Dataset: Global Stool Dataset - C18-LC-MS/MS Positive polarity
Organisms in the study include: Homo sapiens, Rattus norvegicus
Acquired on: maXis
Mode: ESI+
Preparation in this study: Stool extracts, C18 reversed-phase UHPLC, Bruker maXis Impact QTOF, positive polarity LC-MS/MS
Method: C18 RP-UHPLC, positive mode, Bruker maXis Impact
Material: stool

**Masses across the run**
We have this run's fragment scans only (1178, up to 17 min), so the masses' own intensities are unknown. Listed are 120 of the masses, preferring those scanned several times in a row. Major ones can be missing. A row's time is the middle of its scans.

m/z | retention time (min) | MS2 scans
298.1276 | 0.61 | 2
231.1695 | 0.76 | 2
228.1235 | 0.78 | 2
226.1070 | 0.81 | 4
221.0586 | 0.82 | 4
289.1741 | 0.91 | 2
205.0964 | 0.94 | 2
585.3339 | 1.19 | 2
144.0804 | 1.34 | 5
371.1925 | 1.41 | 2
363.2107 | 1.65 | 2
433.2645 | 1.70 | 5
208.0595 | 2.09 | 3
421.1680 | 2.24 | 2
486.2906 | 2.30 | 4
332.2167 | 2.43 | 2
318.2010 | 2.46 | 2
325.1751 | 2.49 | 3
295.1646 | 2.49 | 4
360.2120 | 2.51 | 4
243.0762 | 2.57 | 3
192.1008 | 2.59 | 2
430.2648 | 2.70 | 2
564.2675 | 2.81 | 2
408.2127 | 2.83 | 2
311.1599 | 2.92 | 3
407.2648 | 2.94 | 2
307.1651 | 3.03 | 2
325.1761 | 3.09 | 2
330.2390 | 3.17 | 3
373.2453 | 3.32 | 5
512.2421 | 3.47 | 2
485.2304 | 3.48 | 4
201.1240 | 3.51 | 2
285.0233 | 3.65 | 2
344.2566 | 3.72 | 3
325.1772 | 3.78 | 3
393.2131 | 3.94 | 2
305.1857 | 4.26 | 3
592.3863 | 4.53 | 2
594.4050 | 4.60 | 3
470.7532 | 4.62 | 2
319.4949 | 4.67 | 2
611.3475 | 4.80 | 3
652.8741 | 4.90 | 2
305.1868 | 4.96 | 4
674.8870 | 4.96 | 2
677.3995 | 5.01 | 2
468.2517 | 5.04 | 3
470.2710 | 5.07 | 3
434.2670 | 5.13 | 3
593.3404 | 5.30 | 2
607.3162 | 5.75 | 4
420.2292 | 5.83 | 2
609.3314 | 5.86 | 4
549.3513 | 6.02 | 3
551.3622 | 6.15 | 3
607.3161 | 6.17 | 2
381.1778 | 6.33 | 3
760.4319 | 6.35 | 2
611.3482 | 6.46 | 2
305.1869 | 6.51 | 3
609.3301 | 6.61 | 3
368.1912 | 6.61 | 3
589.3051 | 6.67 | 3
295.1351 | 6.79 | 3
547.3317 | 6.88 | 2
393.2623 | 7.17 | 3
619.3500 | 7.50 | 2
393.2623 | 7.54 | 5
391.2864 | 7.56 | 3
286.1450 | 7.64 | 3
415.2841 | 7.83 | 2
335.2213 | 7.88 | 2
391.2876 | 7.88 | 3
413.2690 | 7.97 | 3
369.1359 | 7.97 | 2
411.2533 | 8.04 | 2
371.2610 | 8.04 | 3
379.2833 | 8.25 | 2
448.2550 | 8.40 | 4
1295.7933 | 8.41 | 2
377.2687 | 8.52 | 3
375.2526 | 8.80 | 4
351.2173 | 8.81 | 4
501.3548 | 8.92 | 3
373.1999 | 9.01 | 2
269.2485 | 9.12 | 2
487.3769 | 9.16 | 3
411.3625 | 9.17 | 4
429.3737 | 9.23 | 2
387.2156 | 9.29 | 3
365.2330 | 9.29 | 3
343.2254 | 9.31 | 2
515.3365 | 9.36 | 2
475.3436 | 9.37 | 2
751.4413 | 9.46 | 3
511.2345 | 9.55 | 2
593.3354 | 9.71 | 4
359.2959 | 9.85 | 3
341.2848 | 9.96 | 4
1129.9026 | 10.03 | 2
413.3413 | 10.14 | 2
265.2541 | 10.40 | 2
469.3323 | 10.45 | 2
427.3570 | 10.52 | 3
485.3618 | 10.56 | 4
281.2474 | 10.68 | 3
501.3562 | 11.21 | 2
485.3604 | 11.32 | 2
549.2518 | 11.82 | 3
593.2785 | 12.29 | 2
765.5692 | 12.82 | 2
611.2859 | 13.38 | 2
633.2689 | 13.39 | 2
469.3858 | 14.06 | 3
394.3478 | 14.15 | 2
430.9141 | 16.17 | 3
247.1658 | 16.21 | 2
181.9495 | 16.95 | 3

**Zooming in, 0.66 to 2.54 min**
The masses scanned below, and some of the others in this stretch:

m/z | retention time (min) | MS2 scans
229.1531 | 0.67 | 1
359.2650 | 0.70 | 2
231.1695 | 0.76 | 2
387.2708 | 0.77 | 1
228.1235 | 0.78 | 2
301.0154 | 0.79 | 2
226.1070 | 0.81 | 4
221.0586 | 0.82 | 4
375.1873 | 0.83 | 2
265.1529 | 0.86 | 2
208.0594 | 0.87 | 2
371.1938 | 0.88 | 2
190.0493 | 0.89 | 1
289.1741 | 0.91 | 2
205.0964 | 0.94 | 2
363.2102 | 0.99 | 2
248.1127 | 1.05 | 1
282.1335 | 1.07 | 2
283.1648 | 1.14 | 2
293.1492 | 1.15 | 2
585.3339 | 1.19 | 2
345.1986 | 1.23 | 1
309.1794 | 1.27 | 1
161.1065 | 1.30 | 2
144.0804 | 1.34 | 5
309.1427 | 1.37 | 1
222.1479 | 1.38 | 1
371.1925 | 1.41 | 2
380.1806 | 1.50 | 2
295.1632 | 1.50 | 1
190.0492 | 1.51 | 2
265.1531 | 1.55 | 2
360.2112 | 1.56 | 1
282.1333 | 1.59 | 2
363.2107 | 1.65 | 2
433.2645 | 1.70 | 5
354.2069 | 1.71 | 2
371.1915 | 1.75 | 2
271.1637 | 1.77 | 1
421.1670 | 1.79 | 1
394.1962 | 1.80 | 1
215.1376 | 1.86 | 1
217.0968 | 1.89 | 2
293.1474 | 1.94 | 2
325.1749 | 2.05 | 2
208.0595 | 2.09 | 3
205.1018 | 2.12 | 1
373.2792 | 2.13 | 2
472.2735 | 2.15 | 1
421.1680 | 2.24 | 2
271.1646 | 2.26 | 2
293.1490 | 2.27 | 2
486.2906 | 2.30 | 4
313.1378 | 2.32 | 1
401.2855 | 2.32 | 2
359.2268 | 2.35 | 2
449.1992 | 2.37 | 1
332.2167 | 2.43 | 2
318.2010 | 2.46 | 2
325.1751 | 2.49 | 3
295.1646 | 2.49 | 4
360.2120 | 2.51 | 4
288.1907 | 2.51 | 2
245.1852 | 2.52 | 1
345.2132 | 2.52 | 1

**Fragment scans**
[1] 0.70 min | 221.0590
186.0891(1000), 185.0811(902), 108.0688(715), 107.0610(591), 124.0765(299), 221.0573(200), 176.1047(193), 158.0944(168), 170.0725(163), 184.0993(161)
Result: Precursor loses HCl to 185.0811. Fragment formulas: 185.0811 C10H9N4+, 170.0725 C10H8N3+, 107.0610 C6H7N2+. Tentative composition C10H10ClN4+.

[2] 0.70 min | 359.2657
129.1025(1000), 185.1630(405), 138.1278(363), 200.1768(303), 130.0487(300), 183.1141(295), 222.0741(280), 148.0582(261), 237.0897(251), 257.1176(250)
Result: Tentative composition C17H35N4O4+. This scan alone may not settle the call.
Ranked candidates for C17H34N4O4 [M+H]+:
- Lys-Val-Leu, CC(C)CC(NC(=O)C(NC(=O)C(N)CCCCN)C(C)C)C(=O)O 0.19
- Val-Lys-Leu, CC(C)CC(NC(=O)C(CCCCN)NC(=O)C(N)C(C)C)C(=O)O 0.08
- Lys-Val-Ile, CCC(C)C(NC(=O)C(NC(=O)C(N)CCCCN)C(C)C)C(=O)O 0.07
- Val-Lys-Ile, CCC(C)C(NC(=O)C(CCCCN)NC(=O)C(N)C(C)C)C(=O)O 0.03
- other 0.63

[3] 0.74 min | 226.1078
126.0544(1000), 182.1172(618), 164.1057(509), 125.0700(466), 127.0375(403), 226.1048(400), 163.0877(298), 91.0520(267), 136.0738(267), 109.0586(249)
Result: Precursor loses CO2 to 182.1172. Fragments: 182.1172 C10H16NO2+, 164.1057 C10H14NO+, 127.0375 C6H7O3+, 126.0544 C6H8NO2+. Tentative composition C11H16NO4+. Much of the strong signal is not assigned to this ion.

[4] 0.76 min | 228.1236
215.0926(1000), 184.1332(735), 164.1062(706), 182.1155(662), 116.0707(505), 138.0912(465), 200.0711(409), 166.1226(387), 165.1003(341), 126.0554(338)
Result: Precursor loses CO2 to 184.1332, CH2O2 + H2O to 164.1062. Peaks explained: 184.1332 C10H18NO2+, 164.1062 C10H14NO+, 138.0912 C8H12NO+, 116.0707 C5H10NO2+. Tentative composition C11H18NO4+.

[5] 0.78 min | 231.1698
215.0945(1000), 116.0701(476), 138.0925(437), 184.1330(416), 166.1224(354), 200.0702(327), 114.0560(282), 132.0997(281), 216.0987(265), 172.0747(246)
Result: Tentative composition C11H23N2O3+. This scan alone may not settle the call. Much of the strong signal is not assigned to this ion.

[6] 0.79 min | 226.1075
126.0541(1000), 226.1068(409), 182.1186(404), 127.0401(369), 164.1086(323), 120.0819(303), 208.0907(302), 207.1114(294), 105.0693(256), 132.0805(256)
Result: Precursor loses CO2 to 182.1186. Fragments: 182.1186 C10H16NO2+, 127.0401 C6H7O3+, 126.0541 C6H8NO2+. Tentative composition C11H16NO4+.

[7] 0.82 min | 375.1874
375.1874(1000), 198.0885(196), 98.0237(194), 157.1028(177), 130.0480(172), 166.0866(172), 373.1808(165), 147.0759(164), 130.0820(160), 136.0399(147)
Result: Likely formula C15H26N4O7 ([M+H]+, ion C15H27N4O7+). This scan alone may not settle the call.
Ranked candidates for C15H26N4O7 [M+H]+:
- Asn-Glu-Leu, CC(C)CC(NC(=O)C(CCC(=O)O)NC(=O)C(N)CC(N)=O)C(=O)O 0.11
- Asn-Glu-Ile, CCC(C)C(NC(=O)C(CCC(=O)O)NC(=O)C(N)CC(N)=O)C(=O)O 0.07
- other 0.82

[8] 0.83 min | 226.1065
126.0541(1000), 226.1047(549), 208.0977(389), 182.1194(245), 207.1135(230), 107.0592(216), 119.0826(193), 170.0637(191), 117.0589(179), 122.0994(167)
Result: Formula candidates: C11H16NO4+, score 0.75. Top candidate: [M+H]+ of C11H15NO4. Assuming C11H16NO4+: assigned product ions: 208.0977 C11H14NO3+, 126.0541 C6H8NO2+.

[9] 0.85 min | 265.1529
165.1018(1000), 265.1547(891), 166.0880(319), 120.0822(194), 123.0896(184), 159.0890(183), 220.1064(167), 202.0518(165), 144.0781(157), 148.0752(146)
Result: Tentative composition C14H21N2O3+. This scan alone may not settle the call.

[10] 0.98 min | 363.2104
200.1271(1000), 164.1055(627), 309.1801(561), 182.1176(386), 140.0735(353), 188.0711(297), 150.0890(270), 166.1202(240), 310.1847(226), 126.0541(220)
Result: Precursor loses 3 H2O to 309.1801.

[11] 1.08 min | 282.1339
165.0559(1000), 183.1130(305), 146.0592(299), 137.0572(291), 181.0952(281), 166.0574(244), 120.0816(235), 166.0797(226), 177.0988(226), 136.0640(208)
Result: Precursor loses C6H10O5 to 120.0816. Assigned product ions: 165.0559 C9H9O3+, 146.0592 C9H8NO+, 120.0816 C8H10N+. Tentative composition C14H20NO5+.

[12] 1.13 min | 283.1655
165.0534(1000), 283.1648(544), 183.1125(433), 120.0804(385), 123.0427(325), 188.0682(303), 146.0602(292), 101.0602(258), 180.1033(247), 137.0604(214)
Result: Formula candidates: C14H23N2O4+, score 0.30.

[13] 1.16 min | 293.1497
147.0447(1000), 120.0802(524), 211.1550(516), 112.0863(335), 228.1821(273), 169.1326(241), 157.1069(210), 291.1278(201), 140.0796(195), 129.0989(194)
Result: Not annotated.

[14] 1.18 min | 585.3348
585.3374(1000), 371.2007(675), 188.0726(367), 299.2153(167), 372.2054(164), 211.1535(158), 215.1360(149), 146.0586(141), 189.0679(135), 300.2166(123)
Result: Likely formula C25H44N8O8 ([M+H]+, ion C25H45N8O8+). This scan alone may not settle the call.
Ranked candidates for C25H44N8O8 [M+H]+:
- CC(C)C(NC(=O)C1CCCN1C(=O)C(CC(=O)O)NC(=O)C(NC(=O)C(N)CCCNC(=N)N)C(C)C)C(=O)O (in silico) 0.12
- other 0.88

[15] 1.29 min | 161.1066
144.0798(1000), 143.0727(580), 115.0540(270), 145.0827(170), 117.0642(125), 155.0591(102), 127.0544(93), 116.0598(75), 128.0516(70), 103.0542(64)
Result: Precursor loses NH3 to 144.0798. Fragments: 144.0798 C10H10N+, 115.0540 C9H7+, 103.0542 C8H7+. Likely Tryptamine, NCCc1c[nH]c2ccccc12 (C10H12N2, [M+H]+).
Ranked candidates for C10H12N2 [M+H]+:
- Tryptamine, NCCc1c[nH]c2ccccc12 0.83
- other 0.17

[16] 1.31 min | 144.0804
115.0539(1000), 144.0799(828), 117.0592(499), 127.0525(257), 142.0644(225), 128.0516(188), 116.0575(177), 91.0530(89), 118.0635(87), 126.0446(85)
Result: Comes out with scan 15, and the two masses fit one molecule, C10H12N2, as [M+H]+ there and [M+H-NH3]+ here. So this ion is probably C10H10N+.

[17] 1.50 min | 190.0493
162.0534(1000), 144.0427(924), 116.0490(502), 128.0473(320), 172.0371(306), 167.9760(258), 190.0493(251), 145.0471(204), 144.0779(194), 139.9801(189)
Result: Precursor loses H2O to 172.0371, CO to 162.0534, CH2O2 to 144.0427, C2H2O3 to 116.0490. Ion formula C10H8NO3+; adduct and structure open.

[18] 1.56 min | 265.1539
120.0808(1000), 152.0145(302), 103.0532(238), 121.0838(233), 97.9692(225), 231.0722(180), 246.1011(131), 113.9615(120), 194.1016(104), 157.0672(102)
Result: Fragment formulas: 120.0808 C8H10N+, 103.0532 C8H7+. [M+H]+ of C14H20N2O3; a weak lead is Phenylalanylvaline, CC(C)C(NC(=O)C(N)Cc1ccccc1)C(=O)O or something close to it.

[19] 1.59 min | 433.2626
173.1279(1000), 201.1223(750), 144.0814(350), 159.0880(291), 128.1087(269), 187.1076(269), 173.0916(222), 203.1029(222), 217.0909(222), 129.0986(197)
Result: Low-mass fragments fit 144.0814 C10H10N+, 128.1087 C7H14NO+.

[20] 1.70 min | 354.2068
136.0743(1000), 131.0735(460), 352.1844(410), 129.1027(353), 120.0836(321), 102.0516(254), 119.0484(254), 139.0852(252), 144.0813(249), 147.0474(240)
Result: Low-mass fragments fit 144.0813 C10H10N+.

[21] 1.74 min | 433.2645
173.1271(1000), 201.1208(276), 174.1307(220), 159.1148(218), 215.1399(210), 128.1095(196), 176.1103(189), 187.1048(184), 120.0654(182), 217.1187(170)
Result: Low-mass fragments fit 120.0654 C4H10NO3+.

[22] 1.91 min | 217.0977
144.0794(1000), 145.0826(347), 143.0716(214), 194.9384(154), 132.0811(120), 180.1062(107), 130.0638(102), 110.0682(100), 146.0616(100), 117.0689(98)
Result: Fragment formulas: 144.0794 C10H10N+, 132.0811 C9H10N+, 130.0638 C9H8N+. Tentative composition C12H13N2O2+. Class: Indoles and derivatives.

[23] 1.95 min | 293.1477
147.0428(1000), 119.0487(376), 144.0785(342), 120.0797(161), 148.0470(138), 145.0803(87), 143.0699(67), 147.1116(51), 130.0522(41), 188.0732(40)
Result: Low-mass fragments fit 147.1116 C6H15N2O2+. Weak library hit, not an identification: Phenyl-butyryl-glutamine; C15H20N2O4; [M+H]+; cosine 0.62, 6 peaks.

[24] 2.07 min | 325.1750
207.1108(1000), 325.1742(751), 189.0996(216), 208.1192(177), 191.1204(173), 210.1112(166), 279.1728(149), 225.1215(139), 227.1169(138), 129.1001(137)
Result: Tentative composition C16H25N2O5+. This scan alone may not settle the call.

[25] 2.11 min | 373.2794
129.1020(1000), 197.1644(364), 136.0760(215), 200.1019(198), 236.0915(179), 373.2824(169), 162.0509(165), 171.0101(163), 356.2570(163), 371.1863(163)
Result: Likely formula C18H36N4O4 ([M+H]+, ion C18H37N4O4+). This scan alone may not settle the call.
Ranked candidates for C18H36N4O4 [M+H]+:
- Lys-Leu-Leu, CC(C)CC(NC(=O)C(CC(C)C)NC(=O)C(N)CCCCN)C(=O)O 0.19
- Lys-Ile-Leu, CCC(C)C(NC(=O)C(N)CCCCN)C(=O)NC(CC(C)C)C(=O)O 0.07
- Lys-Leu-Ile, CCC(C)C(NC(=O)C(CC(C)C)NC(=O)C(N)CCCCN)C(=O)O 0.03
- other 0.71

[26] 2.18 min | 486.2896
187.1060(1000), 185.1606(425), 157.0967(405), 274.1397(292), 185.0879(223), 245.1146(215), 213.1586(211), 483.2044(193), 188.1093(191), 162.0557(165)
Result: Likely formula C22H39N5O7 ([M+H]+, ion C22H40N5O7+). This scan alone may not settle the call.
Ranked candidates for C22H39N5O7 [M+H]+:
- CC(C)CC(NC(=O)C(N)C(C)C)C(=O)NC(CO)C(=O)N1CCCC1C(=O)NC(C)C(=O)O 0.25
- CCC(C)C(NC(=O)C(N)C(C)C)C(=O)NC(CO)C(=O)N1CCCC1C(=O)NC(C)C(=O)O (in silico) 0.04
- other 0.71

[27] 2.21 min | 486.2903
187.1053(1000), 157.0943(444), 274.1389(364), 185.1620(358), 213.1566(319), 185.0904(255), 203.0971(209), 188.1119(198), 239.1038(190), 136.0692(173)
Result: Likely formula C22H39N5O7 ([M+H]+, ion C22H40N5O7+). Class: Polypeptides. This scan alone may not settle the call.
Ranked candidates for C22H39N5O7 [M+H]+:
- CC(C)CC(NC(=O)C(N)C(C)C)C(=O)NC(CO)C(=O)N1CCCC1C(=O)NC(C)C(=O)O 0.28
- CCC(C)C(NC(=O)C(N)C(C)C)C(=O)NC(CO)C(=O)N1CCCC1C(=O)NC(C)C(=O)O (in silico) 0.04
- other 0.68

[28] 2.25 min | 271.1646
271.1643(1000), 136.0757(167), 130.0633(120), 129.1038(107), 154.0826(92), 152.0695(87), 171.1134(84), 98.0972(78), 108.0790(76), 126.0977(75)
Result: Tentative composition C13H23N2O4+. This scan alone may not settle the call.

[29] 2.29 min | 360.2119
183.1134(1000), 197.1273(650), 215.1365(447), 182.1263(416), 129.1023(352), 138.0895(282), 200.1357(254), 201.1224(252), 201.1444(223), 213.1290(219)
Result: Likely formula C16H29N3O6 ([M+H]+, ion C16H30N3O6+). This scan alone may not settle the call.

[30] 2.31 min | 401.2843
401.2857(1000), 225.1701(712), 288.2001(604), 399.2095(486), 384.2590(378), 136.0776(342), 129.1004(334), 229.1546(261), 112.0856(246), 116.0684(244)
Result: Precursor loses NH3 to 384.2590.

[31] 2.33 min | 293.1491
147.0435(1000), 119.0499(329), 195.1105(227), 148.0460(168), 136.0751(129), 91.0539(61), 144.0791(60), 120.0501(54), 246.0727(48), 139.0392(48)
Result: Fragment formulas: 147.0435 C9H7O2+, 136.0751 C8H10NO+, 119.0499 C8H7O+. Likely formula C15H20N2O4 ([M+H]+, ion C15H21N2O4+).
Ranked candidates for C15H20N2O4 [M+H]+:
- NCCCCC(NC(=O)C=Cc1ccc(O)cc1)C(=O)O (in silico) 0.11
- other 0.89

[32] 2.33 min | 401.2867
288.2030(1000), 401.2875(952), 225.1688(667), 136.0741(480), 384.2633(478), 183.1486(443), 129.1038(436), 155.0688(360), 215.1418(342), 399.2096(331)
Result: Likely formula C18H36N6O4 ([M+H]+, ion C18H37N6O4+). This scan alone may not settle the call.

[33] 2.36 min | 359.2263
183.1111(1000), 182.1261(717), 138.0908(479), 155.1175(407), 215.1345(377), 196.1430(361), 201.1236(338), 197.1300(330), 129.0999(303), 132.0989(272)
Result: Not annotated.

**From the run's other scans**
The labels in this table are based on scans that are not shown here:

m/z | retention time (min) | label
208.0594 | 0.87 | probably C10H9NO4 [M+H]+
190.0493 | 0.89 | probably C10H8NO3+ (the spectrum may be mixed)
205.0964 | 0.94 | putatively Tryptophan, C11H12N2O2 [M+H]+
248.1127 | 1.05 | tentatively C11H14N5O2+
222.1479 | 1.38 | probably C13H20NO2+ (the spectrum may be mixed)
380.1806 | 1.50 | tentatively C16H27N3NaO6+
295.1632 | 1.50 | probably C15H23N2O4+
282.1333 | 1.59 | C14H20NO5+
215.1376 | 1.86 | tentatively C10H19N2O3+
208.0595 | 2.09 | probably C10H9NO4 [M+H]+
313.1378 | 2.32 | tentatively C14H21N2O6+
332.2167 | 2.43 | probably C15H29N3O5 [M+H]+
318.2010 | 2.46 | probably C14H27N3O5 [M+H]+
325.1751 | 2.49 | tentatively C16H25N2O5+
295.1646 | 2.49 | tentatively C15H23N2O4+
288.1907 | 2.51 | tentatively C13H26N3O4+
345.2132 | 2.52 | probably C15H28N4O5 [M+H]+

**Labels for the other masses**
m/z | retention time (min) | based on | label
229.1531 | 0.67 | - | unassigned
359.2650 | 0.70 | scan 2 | tentatively C17H35N4O4+
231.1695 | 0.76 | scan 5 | tentatively C11H23N2O3+ (the spectrum may be mixed)
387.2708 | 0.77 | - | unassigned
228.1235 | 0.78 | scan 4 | tentatively C11H18NO4+
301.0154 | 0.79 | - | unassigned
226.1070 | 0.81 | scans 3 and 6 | tentatively C11H16NO4+ (the spectrum may be mixed)
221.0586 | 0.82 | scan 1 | tentatively C10H10ClN4+
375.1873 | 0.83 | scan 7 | probably C15H26N4O7 [M+H]+
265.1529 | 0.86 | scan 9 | tentatively C14H21N2O3+
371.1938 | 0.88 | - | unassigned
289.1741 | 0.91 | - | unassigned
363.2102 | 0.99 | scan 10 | unassigned
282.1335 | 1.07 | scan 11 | tentatively C14H20NO5+
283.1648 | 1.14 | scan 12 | unassigned
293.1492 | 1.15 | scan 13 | unassigned
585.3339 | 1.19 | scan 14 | probably C25H44N8O8 [M+H]+
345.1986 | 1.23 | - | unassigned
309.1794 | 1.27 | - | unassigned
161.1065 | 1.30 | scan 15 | likely Tryptamine, C10H12N2 [M+H]+
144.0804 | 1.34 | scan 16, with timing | probably [M+H-NH3]+ of the molecule that gives 161.1065 (likely Tryptamine)
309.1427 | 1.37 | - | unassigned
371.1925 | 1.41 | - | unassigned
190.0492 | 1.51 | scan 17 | probably C10H8NO3+
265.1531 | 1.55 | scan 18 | tentatively Phenylalanylvaline or an isomer, C14H20N2O3 [M+H]+
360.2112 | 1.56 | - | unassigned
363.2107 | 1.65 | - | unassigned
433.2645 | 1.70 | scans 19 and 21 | unassigned
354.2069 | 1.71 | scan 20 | unassigned
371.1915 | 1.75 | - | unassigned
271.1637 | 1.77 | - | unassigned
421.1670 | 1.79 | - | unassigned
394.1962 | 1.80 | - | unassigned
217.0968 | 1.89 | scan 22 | tentatively C12H13N2O2+
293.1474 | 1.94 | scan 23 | unassigned
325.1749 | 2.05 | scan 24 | tentatively C16H25N2O5+
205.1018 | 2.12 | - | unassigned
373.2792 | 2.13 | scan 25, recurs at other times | probably C18H36N4O4 [M+H]+ (perhaps background, or a peak's tail)
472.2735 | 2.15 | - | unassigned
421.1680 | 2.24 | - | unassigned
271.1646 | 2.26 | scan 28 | tentatively C13H23N2O4+
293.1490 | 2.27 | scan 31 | probably C15H20N2O4 [M+H]+
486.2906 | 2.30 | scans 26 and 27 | probably C22H39N5O7 [M+H]+
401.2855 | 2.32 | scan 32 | probably C18H36N6O4 [M+H]+
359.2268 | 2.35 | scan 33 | unassigned
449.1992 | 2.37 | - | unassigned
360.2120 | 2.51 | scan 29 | probably C16H29N3O6 [M+H]+
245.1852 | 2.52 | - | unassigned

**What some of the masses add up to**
- At 1.30 min, 2 masses probably come from one molecule, likely Tryptamine (C10H12N2): 161.1065 [M+H]+ and 144.0804 [M+H-NH3]+.